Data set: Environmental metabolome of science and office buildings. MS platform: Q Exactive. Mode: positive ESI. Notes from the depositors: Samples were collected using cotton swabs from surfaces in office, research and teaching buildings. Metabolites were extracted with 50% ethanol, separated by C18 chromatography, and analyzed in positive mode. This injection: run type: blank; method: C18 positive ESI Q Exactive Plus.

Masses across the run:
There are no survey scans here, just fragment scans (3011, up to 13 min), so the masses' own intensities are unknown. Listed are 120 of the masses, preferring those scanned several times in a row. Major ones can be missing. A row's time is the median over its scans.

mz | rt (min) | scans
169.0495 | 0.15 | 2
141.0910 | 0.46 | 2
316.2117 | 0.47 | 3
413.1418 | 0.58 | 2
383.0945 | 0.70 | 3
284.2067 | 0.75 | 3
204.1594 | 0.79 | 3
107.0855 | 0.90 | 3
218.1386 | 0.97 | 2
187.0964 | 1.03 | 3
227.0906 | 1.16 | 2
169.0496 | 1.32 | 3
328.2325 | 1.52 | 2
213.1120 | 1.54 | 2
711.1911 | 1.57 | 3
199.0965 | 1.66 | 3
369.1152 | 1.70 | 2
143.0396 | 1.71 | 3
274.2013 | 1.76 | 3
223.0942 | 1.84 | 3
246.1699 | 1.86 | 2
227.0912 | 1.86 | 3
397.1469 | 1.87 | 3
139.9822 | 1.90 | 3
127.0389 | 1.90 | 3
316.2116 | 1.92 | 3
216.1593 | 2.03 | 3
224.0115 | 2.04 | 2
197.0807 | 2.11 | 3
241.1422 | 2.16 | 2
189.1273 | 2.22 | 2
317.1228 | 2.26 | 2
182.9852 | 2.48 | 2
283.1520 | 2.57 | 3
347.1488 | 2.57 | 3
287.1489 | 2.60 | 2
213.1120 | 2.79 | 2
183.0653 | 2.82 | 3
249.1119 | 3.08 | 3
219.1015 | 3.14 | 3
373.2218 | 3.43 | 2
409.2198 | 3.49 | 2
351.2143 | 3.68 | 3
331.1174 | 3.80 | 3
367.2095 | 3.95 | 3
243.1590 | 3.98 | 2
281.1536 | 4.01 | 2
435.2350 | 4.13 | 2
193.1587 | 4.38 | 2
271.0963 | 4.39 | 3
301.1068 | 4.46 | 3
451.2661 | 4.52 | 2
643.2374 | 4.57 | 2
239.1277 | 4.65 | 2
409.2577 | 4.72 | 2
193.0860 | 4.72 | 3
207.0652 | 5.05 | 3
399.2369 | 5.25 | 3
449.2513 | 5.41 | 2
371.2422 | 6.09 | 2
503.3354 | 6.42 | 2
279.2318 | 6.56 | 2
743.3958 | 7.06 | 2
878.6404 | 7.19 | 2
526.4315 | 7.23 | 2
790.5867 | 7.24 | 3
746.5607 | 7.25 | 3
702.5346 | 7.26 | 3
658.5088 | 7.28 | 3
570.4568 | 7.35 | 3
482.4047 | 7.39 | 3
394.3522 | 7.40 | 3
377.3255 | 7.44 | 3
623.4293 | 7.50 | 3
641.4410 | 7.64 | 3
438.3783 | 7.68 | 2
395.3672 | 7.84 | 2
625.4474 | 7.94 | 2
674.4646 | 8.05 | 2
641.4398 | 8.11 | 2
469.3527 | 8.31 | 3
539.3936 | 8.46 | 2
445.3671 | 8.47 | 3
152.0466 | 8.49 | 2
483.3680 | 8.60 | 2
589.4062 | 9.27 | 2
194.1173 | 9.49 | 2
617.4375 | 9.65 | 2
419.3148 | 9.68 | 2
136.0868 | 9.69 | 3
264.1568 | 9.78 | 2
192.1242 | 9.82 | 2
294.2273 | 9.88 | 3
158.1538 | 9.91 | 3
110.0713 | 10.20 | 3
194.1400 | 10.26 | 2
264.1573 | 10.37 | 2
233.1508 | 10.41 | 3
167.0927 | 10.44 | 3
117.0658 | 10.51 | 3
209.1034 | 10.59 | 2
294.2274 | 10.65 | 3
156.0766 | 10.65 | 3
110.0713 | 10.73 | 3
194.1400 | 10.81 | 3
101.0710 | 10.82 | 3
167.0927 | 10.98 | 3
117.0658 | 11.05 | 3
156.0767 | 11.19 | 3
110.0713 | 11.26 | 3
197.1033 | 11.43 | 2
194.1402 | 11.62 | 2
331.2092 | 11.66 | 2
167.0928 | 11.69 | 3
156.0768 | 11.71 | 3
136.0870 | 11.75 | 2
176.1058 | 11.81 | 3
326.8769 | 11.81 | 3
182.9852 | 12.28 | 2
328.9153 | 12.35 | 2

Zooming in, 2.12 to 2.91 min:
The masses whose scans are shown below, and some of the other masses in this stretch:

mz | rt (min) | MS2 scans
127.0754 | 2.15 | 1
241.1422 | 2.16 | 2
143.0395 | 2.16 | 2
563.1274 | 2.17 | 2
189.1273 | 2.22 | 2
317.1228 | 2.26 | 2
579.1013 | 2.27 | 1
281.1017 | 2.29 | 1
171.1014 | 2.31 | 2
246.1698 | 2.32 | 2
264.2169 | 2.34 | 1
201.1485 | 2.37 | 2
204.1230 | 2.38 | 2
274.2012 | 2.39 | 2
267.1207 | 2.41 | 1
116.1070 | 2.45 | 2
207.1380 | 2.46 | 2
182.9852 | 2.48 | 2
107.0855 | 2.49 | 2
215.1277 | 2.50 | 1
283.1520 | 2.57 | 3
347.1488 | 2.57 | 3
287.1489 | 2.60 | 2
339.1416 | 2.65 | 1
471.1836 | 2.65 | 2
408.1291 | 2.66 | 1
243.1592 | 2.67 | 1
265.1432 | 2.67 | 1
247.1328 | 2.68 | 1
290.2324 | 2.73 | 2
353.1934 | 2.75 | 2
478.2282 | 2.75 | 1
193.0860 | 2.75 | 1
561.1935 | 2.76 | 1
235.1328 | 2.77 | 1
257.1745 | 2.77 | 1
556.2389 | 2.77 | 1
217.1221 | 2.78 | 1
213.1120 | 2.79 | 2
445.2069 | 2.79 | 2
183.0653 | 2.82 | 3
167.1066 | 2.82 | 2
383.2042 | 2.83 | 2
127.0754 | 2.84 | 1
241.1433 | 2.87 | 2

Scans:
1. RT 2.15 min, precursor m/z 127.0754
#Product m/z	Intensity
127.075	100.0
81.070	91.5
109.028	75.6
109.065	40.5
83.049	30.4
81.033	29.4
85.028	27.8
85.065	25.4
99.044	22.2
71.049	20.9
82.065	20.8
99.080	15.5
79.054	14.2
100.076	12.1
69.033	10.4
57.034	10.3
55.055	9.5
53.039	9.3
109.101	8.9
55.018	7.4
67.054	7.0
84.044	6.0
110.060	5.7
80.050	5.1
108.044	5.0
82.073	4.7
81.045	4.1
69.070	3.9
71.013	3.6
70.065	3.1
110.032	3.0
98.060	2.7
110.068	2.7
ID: Likely formula C7H10O2 ([M+H]+, ion C7H11O2+). Estimated probability 0.76.
Assigned peaks:
  53.039: C4H5+ (C3H6O2 lost)
  55.018: C3H3O+ (C4H8O lost)
  55.055: C4H7+ (C3H4O2 lost)
  57.034: C3H5O+ (C4H6O lost)
  67.054: C5H7+ (C2H4O2 lost)
  69.033: C4H5O+ (C3H6O lost)
  69.070: C5H9+ (C2H2O2 lost)
  71.049: C4H7O+ (C3H4O lost)
  79.054: C6H7+ (CH4O2 lost)
  81.033: C5H5O+ (C2H6O lost)
  81.070: C6H9+ (CH2O2 lost)
  83.049: C5H7O+ (C2H4O lost)
  85.028: C4H5O2+ (C3H6 lost)
  85.065: C5H9O+ (C2H2O lost)
  99.044: C5H7O2+ (C2H4 lost)
  99.080: C6H11O+ (CO lost)
  109.065: C7H9O+ (H2O lost)
  127.075: C7H11O2+ (precursor)
Structure candidates for C7H10O2 [M+H]+, most likely first:
  2-(Ethoxymethyl)furan, CCOCc1ccco1 0.34
  5-methylhex-4-ene-2,3-dione, CC(=O)C(=O)C=C(C)C 0.11
  5-methyl-3-oxohex-4-enal, CC(C)=CC(=O)CC=O 0.03
  something else 0.52

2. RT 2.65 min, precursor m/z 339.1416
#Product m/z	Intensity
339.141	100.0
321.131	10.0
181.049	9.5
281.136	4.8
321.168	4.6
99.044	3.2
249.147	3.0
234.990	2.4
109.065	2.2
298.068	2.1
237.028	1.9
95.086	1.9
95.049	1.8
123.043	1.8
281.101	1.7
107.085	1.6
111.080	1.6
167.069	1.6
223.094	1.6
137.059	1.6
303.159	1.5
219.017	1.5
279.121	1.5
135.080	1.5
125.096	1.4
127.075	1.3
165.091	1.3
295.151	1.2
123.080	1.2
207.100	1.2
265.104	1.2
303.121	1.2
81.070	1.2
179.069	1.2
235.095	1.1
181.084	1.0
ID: Likely formula C15H24O7 ([M+Na]+, ion C15H24NaO7+). Estimated probability 0.95.
Assigned peaks:
  81.070: C6H9+
  95.049: C6H7O+
  95.086: C7H11+
  99.044: C5H7O2+
  107.085: C8H11+
  109.065: C7H9O+
  111.080: C7H11O+
  127.075: C7H11O2+
  135.080: C9H11O+
  137.059: C8H9O2+
  165.091: C10H13O2+ (C5H11NaO5 lost)
  167.069: C9H11O3+ (C6H13NaO4 lost)
  179.069: C8H12NaO3+ (C7H12O4 lost)
  181.049: C9H9O4+
  223.094: C10H16NaO4+ (C5H8O3 lost)
  235.095: C11H16NaO4+ (C4H8O3 lost)
  249.147: C13H22NaO3+ (C2H2O4 lost)
  265.104: C12H18NaO5+ (C3H6O2 lost)
  281.136: C13H22NaO5+ (C2H2O2 lost)
  295.151: C14H24NaO5+ (CO2 lost)
  321.131: C15H22NaO6+ (H2O lost)
  339.141: C15H24NaO7+ (precursor)

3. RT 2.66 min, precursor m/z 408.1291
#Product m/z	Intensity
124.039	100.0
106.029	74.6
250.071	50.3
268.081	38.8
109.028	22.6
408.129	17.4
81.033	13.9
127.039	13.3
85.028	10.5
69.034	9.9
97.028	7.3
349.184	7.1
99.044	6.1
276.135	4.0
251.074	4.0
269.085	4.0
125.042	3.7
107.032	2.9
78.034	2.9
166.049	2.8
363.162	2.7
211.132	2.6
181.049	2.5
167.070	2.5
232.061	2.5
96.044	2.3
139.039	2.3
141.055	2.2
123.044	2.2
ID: Level 3: related to the [M+H]+ ion of Poliothrysoside, O=C(OCC1OC(Oc2ccc(O)cc2CO)C(O)C(O)C1O)c1ccccc1, with +N -CH (+0.9952 Da). That gives C19H21NO9 ([M+H]+). The link is tentative.
Assigned peaks:
  78.034: C5H4N+
  81.033: C5H5O+
  85.028: C4H5O2+
  96.044: C5H6NO+
  97.028: C5H5O2+
  106.029: C6H4NO+
  109.028: C6H5O2+
  123.044: C7H7O2+
  124.039: C6H6NO2+
  127.039: C6H7O3+
  141.055: C7H9O3+
  166.049: C8H8NO3+
  232.061: C12H10NO4+ (C7H12O5 lost)
  250.071: C12H12NO5+ (C7H10O4 lost)
  268.081: C12H14NO6+ (C7H8O3 lost)
  408.129: C19H22NO9+ (precursor)

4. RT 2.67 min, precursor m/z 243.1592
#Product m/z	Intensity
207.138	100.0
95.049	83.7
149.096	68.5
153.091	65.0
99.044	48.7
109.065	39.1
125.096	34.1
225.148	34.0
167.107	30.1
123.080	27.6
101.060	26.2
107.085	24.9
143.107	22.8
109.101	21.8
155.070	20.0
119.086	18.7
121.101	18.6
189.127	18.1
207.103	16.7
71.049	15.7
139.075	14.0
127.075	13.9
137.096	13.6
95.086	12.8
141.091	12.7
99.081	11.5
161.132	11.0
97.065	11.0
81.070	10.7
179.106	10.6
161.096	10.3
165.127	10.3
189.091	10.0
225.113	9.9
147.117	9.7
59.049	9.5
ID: Likely formula C13H22O4 ([M+H]+, ion C13H23O4+). Estimated probability 0.93.
Assigned peaks:
  59.049: C3H7O+ (C10H16O3 lost)
  71.049: C4H7O+ (C9H16O3 lost)
  81.070: C6H9+ (C7H14O4 lost)
  95.049: C6H7O+ (C7H16O3 lost)
  95.086: C7H11+ (C6H12O4 lost)
  97.065: C6H9O+ (C7H14O3 lost)
  99.044: C5H7O2+ (C8H16O2 lost)
  99.081: C6H11O+ (C7H12O3 lost)
  101.060: C5H9O2+ (C8H14O2 lost)
  107.085: C8H11+ (C5H12O4 lost)
  109.065: C7H9O+ (C6H14O3 lost)
  109.101: C8H13+ (C5H10O4 lost)
  119.086: C9H11+
  127.075: C7H11O2+ (C6H12O2 lost)
  137.096: C9H13O+ (C4H10O3 lost)
  139.075: C8H11O2+ (C5H12O2 lost)
  141.091: C8H13O2+ (C5H10O2 lost)
  143.107: C8H15O2+ (C5H8O2 lost)
  147.117: C11H15+
  149.096: C10H13O+
  153.091: C9H13O2+ (C4H10O2 lost)
  155.070: C8H11O3+ (C5H12O lost)
  161.096: C11H13O+
  161.132: C12H17+
  165.127: C11H17O+ (C2H6O3 lost)
  167.107: C10H15O2+ (C3H8O2 lost)
  179.106: C11H15O2+
  189.127: C13H17O+ (3 H2O lost)
  207.138: C13H19O2+ (2 H2O lost)
  225.148: C13H21O3+ (H2O lost)

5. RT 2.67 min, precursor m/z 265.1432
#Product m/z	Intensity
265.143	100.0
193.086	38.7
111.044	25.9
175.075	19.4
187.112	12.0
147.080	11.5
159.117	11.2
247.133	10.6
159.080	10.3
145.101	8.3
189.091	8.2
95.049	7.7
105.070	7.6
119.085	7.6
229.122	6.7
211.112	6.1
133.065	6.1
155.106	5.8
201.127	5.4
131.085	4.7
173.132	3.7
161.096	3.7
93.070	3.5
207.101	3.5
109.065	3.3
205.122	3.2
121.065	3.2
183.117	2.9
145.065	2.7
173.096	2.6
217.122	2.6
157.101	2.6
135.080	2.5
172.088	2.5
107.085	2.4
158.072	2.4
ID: The ion is C15H21O4+. Estimated probability 1.00.
Assigned peaks:
  93.070: C7H9+ (C8H12O4 lost)
  95.049: C6H7O+ (C9H14O3 lost)
  105.070: C8H9+ (C7H12O4 lost)
  107.085: C8H11+ (C7H10O4 lost)
  109.065: C7H9O+ (C8H12O3 lost)
  111.044: C6H7O2+ (C9H14O2 lost)
  119.085: C9H11+ (C6H10O4 lost)
  121.065: C8H9O+ (C7H12O3 lost)
  131.085: C10H11+ (C5H10O4 lost)
  133.065: C9H9O+ (C6H12O3 lost)
  135.080: C9H11O+ (C6H10O3 lost)
  145.065: C10H9O+ (C5H12O3 lost)
  145.101: C11H13+ (C4H8O4 lost)
  147.080: C10H11O+ (C5H10O3 lost)
  155.106: C9H15O2+ (C6H6O2 lost)
  157.101: C12H13+ (C3H8O4 lost)
  159.080: C11H11O+ (C4H10O3 lost)
  159.117: C12H15+ (C3H6O4 lost)
  161.096: C11H13O+ (C4H8O3 lost)
  173.096: C12H13O+ (C3H8O3 lost)
  173.132: C13H17+ (C2H4O4 lost)
  175.075: C11H11O2+ (C4H10O2 lost)
  183.117: C14H15+
  187.112: C13H15O+ (C2H6O3 lost)
  189.091: C12H13O2+ (C3H8O2 lost)
  193.086: C11H13O3+ (C4H8O lost)
  201.127: C14H17O+ (CH2O2 + H2O lost)
  205.122: C13H17O2+ (C2H4O2 lost)
  207.101: C12H15O3+ (C3H6O lost)
  211.112: C15H15O+ (3 H2O lost)
  217.122: C14H17O2+ (CH4O2 lost)
  229.122: C15H17O2+ (2 H2O lost)
  247.133: C15H19O3+ (H2O lost)
  265.143: C15H21O4+ (precursor)

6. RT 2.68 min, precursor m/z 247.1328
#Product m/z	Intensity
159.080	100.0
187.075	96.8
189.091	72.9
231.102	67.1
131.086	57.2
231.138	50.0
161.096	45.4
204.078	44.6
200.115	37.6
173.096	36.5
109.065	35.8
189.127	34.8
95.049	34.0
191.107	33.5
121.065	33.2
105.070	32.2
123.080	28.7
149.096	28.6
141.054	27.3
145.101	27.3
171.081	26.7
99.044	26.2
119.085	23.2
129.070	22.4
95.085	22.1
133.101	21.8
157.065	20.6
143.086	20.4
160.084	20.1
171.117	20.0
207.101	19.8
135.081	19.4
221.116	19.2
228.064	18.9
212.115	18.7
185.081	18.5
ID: The ion is C15H19O3+. Estimated probability 1.00.
Assigned peaks:
  95.049: C6H7O+ (C9H12O2 lost)
  95.085: C7H11+ (C8H8O3 lost)
  99.044: C5H7O2+ (C10H12O lost)
  105.070: C8H9+ (C7H10O3 lost)
  109.065: C7H9O+ (C8H10O2 lost)
  119.085: C9H11+ (C6H8O3 lost)
  121.065: C8H9O+ (C7H10O2 lost)
  129.070: C10H9+ (C5H10O3 lost)
  131.086: C10H11+ (C5H8O3 lost)
  133.101: C10H13+ (C5H6O3 lost)
  135.081: C9H11O+ (C6H8O2 lost)
  141.054: C7H9O3+ (C8H10 lost)
  143.086: C11H11+ (C4H8O3 lost)
  145.101: C11H13+ (C4H6O3 lost)
  149.096: C10H13O+ (C5H6O2 lost)
  157.065: C11H9O+ (C4H10O2 lost)
  159.080: C11H11O+ (C4H8O2 lost)
  161.096: C11H13O+ (C4H6O2 lost)
  171.081: C12H11O+ (C3H8O2 lost)
  171.117: C13H15+ (C2H4O3 lost)
  173.096: C12H13O+ (C3H6O2 lost)
  187.075: C12H11O2+ (C3H8O lost)
  189.091: C12H13O2+ (C3H6O lost)
  189.127: C13H17O+ (C2H2O2 lost)
  191.107: C12H15O2+ (C3H4O lost)
  204.078: C12H12O3+•
  207.101: C12H15O3+ (C3H4 lost)
  221.116: C13H17O3+ (C2H2 lost)
  231.102: C14H15O3+ (CH4 lost)

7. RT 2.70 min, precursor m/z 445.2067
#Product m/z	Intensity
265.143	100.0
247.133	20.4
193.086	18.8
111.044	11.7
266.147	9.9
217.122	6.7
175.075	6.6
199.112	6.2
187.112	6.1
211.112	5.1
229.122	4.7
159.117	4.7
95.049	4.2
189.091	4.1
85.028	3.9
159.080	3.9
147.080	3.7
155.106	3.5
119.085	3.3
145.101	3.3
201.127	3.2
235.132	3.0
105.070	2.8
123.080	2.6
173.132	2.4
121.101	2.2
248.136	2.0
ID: C21H32O10, [M+H]+, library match (level 2). SMILES CC(C=CC1(O)C2(C)COC1(C)CC(OC1OC(CO)C(O)C(O)C1O)C2)=CC(=O)O A positional isomer or stereoisomer could give the same spectrum.
Assigned peaks:
  85.028: C4H5O2+
  95.049: C6H7O+
  105.070: C8H9+
  111.044: C6H7O2+
  119.085: C9H11+
  145.101: C11H13+
  147.080: C10H11O+
  159.080: C11H11O+
  159.117: C12H15+
  173.132: C13H17+
  175.075: C11H11O2+
  187.112: C13H15O+
  189.091: C12H13O2+
  193.086: C11H13O3+
  199.112: C14H15O+
  201.127: C14H17O+
  211.112: C15H15O+
  217.122: C14H17O2+
  229.122: C15H17O2+
  247.133: C15H19O3+ (C6H14O7 lost)
  265.143: C15H21O4+ (C6H12O6 lost)

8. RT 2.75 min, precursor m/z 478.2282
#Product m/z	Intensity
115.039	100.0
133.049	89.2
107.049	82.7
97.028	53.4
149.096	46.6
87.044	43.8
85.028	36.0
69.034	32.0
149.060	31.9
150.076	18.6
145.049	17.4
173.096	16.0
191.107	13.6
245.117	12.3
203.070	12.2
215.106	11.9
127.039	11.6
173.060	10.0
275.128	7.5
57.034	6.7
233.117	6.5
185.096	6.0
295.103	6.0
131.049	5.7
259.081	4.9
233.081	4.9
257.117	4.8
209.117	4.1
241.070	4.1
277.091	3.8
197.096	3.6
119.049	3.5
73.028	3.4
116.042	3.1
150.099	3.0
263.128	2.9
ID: Level 2: C21H32O11 | [M+NH4]+ | OC1C(OCC2OC(OC(C)CCc3ccc(O)cc3)C(O)C(O)C2O)OCC1(O)CO No standard was run, so an isomer is possible.
Assigned peaks:
  57.034: C3H5O+
  69.034: C4H5O+
  73.028: C3H5O2+
  85.028: C4H5O2+
  87.044: C4H7O2+
  97.028: C5H5O2+
  107.049: C7H7O+
  115.039: C5H7O3+
  119.049: C8H7O+
  127.039: C6H7O3+
  131.049: C9H7O+
  133.049: C5H9O4+
  145.049: C6H9O4+
  149.060: C9H9O2+
  149.096: C10H13O+
  150.076: C5H12NO4+
  173.060: C11H9O2+
  173.096: C12H13O+
  185.096: C13H13O+
  191.107: C12H15O2+
  197.096: C14H13O+
  203.070: C12H11O3+
  215.106: C14H15O2+
  233.081: C13H13O4+
  233.117: C14H17O3+
  245.117: C15H17O3+

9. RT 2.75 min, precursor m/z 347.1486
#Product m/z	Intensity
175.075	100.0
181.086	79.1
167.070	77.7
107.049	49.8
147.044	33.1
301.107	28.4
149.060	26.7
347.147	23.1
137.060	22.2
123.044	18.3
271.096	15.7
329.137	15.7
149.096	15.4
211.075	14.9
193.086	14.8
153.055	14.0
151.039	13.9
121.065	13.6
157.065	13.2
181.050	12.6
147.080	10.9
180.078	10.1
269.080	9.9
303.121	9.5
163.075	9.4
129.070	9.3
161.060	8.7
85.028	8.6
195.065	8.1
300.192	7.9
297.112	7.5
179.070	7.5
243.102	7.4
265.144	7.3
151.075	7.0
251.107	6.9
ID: The ion is C19H23O6+. Estimated probability 1.00.
Assigned peaks:
  85.028: C4H5O2+
  107.049: C7H7O+
  121.065: C8H9O+
  123.044: C7H7O2+
  129.070: C10H9+
  137.060: C8H9O2+
  147.044: C9H7O2+
  147.080: C10H11O+
  149.060: C9H9O2+ (C10H14O4 lost)
  149.096: C10H13O+ (C9H10O5 lost)
  151.039: C8H7O3+ (C11H16O3 lost)
  151.075: C9H11O2+ (C10H12O4 lost)
  153.055: C8H9O3+ (C11H14O3 lost)
  157.065: C11H9O+ (C8H14O5 lost)
  161.060: C10H9O2+ (C9H14O4 lost)
  163.075: C10H11O2+ (C9H12O4 lost)
  167.070: C9H11O3+ (C10H12O3 lost)
  175.075: C11H11O2+ (C8H12O4 lost)
  179.070: C10H11O3+ (C9H12O3 lost)
  180.078: C10H12O3+•
  181.050: C9H9O4+ (C10H14O2 lost)
  181.086: C10H13O3+ (C9H10O3 lost)
  193.086: C11H13O3+ (C8H10O3 lost)
  195.065: C10H11O4+ (C9H12O2 lost)
  211.075: C14H11O2+ (C5H12O4 lost)
  243.102: C15H15O3+ (C4H8O3 lost)
  251.107: C17H15O2+
  265.144: C15H21O4+ (C4H2O2 lost)
  269.080: C16H13O4+
  271.096: C16H15O4+ (C3H8O2 lost)
  297.112: C18H17O4+
  301.107: C17H17O5+ (C2H6O lost)
  329.137: C19H21O5+ (H2O lost)
  347.147: C19H23O6+ (precursor)

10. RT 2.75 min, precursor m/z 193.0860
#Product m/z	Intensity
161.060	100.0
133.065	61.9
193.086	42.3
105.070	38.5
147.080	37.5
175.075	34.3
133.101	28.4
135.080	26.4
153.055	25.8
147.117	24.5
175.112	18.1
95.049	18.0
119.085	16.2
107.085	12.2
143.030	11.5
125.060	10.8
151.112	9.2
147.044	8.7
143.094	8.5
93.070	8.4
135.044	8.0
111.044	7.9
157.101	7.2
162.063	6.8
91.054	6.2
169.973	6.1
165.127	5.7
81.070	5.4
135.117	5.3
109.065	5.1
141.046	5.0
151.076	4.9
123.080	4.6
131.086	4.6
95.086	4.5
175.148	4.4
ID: The ion is C11H13O3+. Estimated probability 1.00.
Assigned peaks:
  81.070: C6H9+ (C5H4O3 lost)
  91.054: C7H7+ (C4H6O3 lost)
  93.070: C7H9+ (C4H4O3 lost)
  95.049: C6H7O+ (C5H6O2 lost)
  95.086: C7H11+ (C4H2O3 lost)
  105.070: C8H9+ (C3H4O3 lost)
  107.085: C8H11+ (C3H2O3 lost)
  109.065: C7H9O+ (C4H4O2 lost)
  111.044: C6H7O2+ (C5H6O lost)
  119.085: C9H11+ (C2H2O3 lost)
  125.060: C7H9O2+ (C4H4O lost)
  131.086: C10H11+ (CH2O3 lost)
  133.065: C9H9O+ (C2H4O2 lost)
  135.044: C8H7O2+ (C3H6O lost)
  135.080: C9H11O+ (C2H2O2 lost)
  147.044: C9H7O2+ (C2H6O lost)
  147.080: C10H11O+ (CH2O2 lost)
  151.076: C9H11O2+ (C2H2O lost)
  153.055: C8H9O3+ (C3H4 lost)
  161.060: C10H9O2+ (CH4O lost)
  175.075: C11H11O2+ (H2O lost)
  193.086: C11H13O3+ (precursor)

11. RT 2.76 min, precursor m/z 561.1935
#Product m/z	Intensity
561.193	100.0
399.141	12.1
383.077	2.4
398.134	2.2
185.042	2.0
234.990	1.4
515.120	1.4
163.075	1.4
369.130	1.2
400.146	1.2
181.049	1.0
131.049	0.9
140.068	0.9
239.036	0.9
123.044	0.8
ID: Likely formula C26H34O12 ([M+Na]+, ion C26H34NaO12+). Estimated probability 0.94.
Assigned peaks:
  123.044: C7H7O2+
  131.049: C9H7O+
  163.075: C10H11O2+
  181.049: C9H9O4+
  185.042: C6H10NaO5+
  239.036: C5H12NaO9+
  369.130: C19H22NaO6+ (C7H12O6 lost)
  398.134: C20H23NaO7+•
  399.141: C20H24NaO7+ (C6H10O5 lost)
  561.193: C26H34NaO12+ (precursor)

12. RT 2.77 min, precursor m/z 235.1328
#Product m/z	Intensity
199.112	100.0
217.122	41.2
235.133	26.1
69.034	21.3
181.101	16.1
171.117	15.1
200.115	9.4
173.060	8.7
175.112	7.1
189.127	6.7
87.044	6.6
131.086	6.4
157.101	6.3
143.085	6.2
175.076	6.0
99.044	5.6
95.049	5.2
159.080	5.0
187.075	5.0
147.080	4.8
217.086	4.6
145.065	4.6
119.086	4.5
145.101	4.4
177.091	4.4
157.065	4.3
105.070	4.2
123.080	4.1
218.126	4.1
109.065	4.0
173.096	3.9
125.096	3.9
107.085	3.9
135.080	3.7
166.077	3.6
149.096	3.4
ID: The ion is C14H19O3+. Estimated probability 1.00.
Assigned peaks:
  69.034: C4H5O+ (C10H14O2 lost)
  87.044: C4H7O2+ (C10H12O lost)
  95.049: C6H7O+ (C8H12O2 lost)
  99.044: C5H7O2+ (C9H12O lost)
  105.070: C8H9+ (C6H10O3 lost)
  119.086: C9H11+ (C5H8O3 lost)
  131.086: C10H11+ (C4H8O3 lost)
  143.085: C11H11+ (C3H8O3 lost)
  145.065: C10H9O+ (C4H10O2 lost)
  145.101: C11H13+ (C3H6O3 lost)
  147.080: C10H11O+ (C4H8O2 lost)
  157.065: C11H9O+
  157.101: C12H13+ (C2H6O3 lost)
  159.080: C11H11O+ (C3H8O2 lost)
  171.117: C13H15+ (CH2O2 + H2O lost)
  173.060: C11H9O2+
  175.076: C11H11O2+ (C3H8O lost)
  175.112: C12H15O+ (C2H4O2 lost)
  177.091: C11H13O2+ (C3H6O lost)
  181.101: C14H13+ (3 H2O lost)
  187.075: C12H11O2+
  189.127: C13H17O+ (CH2O2 lost)
  199.112: C14H15O+ (2 H2O lost)
  217.122: C14H17O2+ (H2O lost)
  235.133: C14H19O3+ (precursor)

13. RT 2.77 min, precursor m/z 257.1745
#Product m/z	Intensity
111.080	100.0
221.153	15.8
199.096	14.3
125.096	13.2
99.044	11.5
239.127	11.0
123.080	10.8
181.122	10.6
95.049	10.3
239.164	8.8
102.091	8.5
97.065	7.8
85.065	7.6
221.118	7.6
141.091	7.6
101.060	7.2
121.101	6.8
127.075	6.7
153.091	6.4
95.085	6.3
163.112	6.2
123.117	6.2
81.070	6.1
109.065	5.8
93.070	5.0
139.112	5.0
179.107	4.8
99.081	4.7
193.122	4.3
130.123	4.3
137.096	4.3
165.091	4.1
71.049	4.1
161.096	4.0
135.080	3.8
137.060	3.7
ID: The ion is C14H25O4+. Estimated probability 0.99.
Assigned peaks:
  71.049: C4H7O+ (C10H18O3 lost)
  81.070: C6H9+ (C8H16O4 lost)
  85.065: C5H9O+ (C9H16O3 lost)
  93.070: C7H9+ (C7H16O4 lost)
  95.049: C6H7O+ (C8H18O3 lost)
  95.085: C7H11+ (C7H14O4 lost)
  97.065: C6H9O+ (C8H16O3 lost)
  99.044: C5H7O2+ (C9H18O2 lost)
  99.081: C6H11O+ (C8H14O3 lost)
  101.060: C5H9O2+ (C9H16O2 lost)
  109.065: C7H9O+ (C7H16O3 lost)
  111.080: C7H11O+ (C7H14O3 lost)
  123.117: C9H15+ (C5H10O4 lost)
  127.075: C7H11O2+ (C7H14O2 lost)
  137.096: C9H13O+ (C5H12O3 lost)
  139.112: C9H15O+ (C5H10O3 lost)
  141.091: C8H13O2+ (C6H12O2 lost)
  153.091: C9H13O2+ (C5H12O2 lost)
  163.112: C11H15O+
  179.107: C11H15O2+
  181.122: C11H17O2+ (C3H8O2 lost)
  193.122: C12H17O2+
  199.096: C10H15O4+ (C4H10 lost)
  221.153: C14H21O2+ (2 H2O lost)
  239.164: C14H23O3+ (H2O lost)

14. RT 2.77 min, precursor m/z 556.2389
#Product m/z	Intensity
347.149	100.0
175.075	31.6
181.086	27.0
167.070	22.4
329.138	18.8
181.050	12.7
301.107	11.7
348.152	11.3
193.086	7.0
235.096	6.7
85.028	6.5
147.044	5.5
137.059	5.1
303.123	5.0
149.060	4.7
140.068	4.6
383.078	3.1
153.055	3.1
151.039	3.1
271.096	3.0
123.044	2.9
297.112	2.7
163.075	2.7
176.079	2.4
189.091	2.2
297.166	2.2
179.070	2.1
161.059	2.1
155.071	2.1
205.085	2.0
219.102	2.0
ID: Comes out with scan 11, and the two masses fit one molecule, C26H34O12, as [M+Na]+ there and [M+NH4]+ here. The ion is then C26H38NO12+.
Assigned peaks:
  85.028: C4H5O2+
  137.059: C8H9O2+
  147.044: C9H7O2+
  149.060: C9H9O2+
  167.070: C9H11O3+
  175.075: C11H11O2+
  181.050: C9H9O4+
  181.086: C10H13O3+
  193.086: C11H13O3+
  235.096: C13H15O4+
  301.107: C17H17O5+
  303.123: C17H19O5+
  329.138: C19H21O5+
  347.149: C19H23O6+

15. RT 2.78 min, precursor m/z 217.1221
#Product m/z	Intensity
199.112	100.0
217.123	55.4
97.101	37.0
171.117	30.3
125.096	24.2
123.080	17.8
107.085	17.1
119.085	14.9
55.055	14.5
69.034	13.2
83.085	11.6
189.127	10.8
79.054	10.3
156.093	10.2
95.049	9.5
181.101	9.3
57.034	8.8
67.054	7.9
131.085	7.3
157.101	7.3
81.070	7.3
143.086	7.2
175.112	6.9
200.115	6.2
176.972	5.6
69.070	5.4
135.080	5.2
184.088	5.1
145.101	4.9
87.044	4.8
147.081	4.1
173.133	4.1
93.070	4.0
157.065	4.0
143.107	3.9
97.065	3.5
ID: The ion is C14H17O2+. Estimated probability 0.99.
Assigned peaks:
  55.055: C4H7+ (C10H10O2 lost)
  57.034: C3H5O+ (C11H12O lost)
  67.054: C5H7+ (C9H10O2 lost)
  69.034: C4H5O+ (C10H12O lost)
  69.070: C5H9+ (C9H8O2 lost)
  79.054: C6H7+ (C8H10O2 lost)
  81.070: C6H9+ (C8H8O2 lost)
  83.085: C6H11+ (C8H6O2 lost)
  87.044: C4H7O2+ (C10H10 lost)
  93.070: C7H9+ (C7H8O2 lost)
  95.049: C6H7O+ (C8H10O lost)
  97.101: C7H13+ (C7H4O2 lost)
  107.085: C8H11+ (C6H6O2 lost)
  119.085: C9H11+ (C5H6O2 lost)
  131.085: C10H11+ (C4H6O2 lost)
  135.080: C9H11O+ (C5H6O lost)
  143.086: C11H11+ (C3H6O2 lost)
  145.101: C11H13+ (C3H4O2 lost)
  147.081: C10H11O+ (C4H6O lost)
  156.093: C12H12+•
  157.101: C12H13+ (C2H4O2 lost)
  171.117: C13H15+ (CH2O2 lost)
  173.133: C13H17+ (CO2 lost)
  175.112: C12H15O+ (C2H2O lost)
  181.101: C14H13+ (2 H2O lost)
  189.127: C13H17O+ (CO lost)
  199.112: C14H15O+ (H2O lost)
  217.123: C14H17O2+ (precursor)

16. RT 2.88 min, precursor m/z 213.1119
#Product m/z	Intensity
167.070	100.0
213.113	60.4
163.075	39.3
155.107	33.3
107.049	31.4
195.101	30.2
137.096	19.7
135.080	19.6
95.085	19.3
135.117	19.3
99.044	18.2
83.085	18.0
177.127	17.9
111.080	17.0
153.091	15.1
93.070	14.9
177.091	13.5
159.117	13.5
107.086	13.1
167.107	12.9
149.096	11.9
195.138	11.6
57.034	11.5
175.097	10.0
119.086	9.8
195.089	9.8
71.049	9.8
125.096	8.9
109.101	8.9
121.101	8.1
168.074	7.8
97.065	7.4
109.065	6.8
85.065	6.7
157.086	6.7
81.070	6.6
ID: The ion is C11H17O4+. Estimated probability 1.00.
Assigned peaks:
  57.034: C3H5O+ (C8H12O3 lost)
  71.049: C4H7O+ (C7H10O3 lost)
  81.070: C6H9+ (C5H8O4 lost)
  83.085: C6H11+ (C5H6O4 lost)
  85.065: C5H9O+ (C6H8O3 lost)
  93.070: C7H9+ (C4H8O4 lost)
  95.085: C7H11+ (C4H6O4 lost)
  97.065: C6H9O+ (C5H8O3 lost)
  99.044: C5H7O2+ (C6H10O2 lost)
  107.049: C7H7O+ (C4H10O3 lost)
  107.086: C8H11+ (C3H6O4 lost)
  109.065: C7H9O+ (C4H8O3 lost)
  109.101: C8H13+ (C3H4O4 lost)
  111.080: C7H11O+ (C4H6O3 lost)
  119.086: C9H11+ (C2H6O4 lost)
  135.080: C9H11O+ (C2H6O3 lost)
  135.117: C10H15+ (CH2O4 lost)
  137.096: C9H13O+ (C2H4O3 lost)
  149.096: C10H13O+ (CH2O2 + H2O lost)
  153.091: C9H13O2+ (C2H4O2 lost)
  155.107: C9H15O2+ (C2H2O2 lost)
  157.086: C8H13O3+ (C3H4O lost)
  163.075: C10H11O2+
  167.070: C9H11O3+ (C2H6O lost)
  167.107: C10H15O2+ (CH2O2 lost)
  175.097: C8H15O4+ (C3H2 lost)
  177.091: C11H13O2+ (2 H2O lost)
  195.101: C11H15O3+ (H2O lost)
  213.113: C11H17O4+ (precursor)

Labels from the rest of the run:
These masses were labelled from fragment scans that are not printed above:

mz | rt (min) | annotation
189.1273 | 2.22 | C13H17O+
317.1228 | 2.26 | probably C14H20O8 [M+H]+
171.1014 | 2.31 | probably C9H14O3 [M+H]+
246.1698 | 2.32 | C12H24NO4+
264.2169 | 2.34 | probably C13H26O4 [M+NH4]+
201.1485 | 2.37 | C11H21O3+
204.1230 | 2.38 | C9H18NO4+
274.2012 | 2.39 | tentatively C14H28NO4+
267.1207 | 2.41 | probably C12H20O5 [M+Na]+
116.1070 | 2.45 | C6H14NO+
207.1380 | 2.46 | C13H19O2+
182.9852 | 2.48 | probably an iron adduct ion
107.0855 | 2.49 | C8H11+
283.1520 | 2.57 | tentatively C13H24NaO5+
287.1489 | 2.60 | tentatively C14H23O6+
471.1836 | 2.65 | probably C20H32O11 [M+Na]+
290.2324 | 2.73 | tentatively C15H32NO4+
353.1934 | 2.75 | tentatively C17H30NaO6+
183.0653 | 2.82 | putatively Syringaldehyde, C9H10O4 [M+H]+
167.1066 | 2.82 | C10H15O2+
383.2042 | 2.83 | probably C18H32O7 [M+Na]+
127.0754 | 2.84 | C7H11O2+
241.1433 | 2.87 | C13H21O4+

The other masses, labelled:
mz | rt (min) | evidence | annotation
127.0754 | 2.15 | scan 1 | probably C7H10O2 [M+H]+
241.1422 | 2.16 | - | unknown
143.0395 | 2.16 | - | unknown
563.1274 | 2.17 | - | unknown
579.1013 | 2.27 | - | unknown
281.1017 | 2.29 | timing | probably [M+H-2H2O]+ of the molecule that gives 317.1228 (C14H20O8)
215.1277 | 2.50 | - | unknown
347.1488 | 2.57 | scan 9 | C19H23O6+
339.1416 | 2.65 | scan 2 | probably C15H24O7 [M+Na]+
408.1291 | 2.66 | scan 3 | probably C19H21NO9 [M+H]+
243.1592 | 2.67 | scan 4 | probably C13H22O4 [M+H]+
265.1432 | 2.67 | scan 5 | C15H21O4+
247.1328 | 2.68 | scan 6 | C15H19O3+
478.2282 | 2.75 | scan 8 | putatively CC(CCc1ccc(O)cc1)OC1OC(COC2OCC(O)(CO)C2O)C(O)C(O)C1O or an isomer, C21H32O11 [M+NH4]+
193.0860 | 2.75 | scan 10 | C11H13O3+
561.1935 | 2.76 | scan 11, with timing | probably [M+Na]+ of the molecule that gives 556.2389 (C26H34O12)
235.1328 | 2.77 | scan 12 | C14H19O3+
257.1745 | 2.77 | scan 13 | C14H25O4+
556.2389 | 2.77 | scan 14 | probably C26H34O12 [M+NH4]+
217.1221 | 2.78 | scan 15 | C14H17O2+
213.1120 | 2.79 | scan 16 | C11H17O4+
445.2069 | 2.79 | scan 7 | putatively CC(C=CC1(O)C2(C)COC1(C)CC(OC1OC(CO)C(O)C(O)C1O)C2)=CC(=O)O or an isomer, C21H32O10 [M+H]+

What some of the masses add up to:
- At 2.26 min, 2 masses probably come from one molecule, C14H20O8: 317.1228 [M+H]+ and 281.1017 [M+H-2H2O]+.
- At 2.77 min, 2 masses probably come from one molecule, C26H34O12: 556.2389 [M+NH4]+ and 561.1935 [M+Na]+.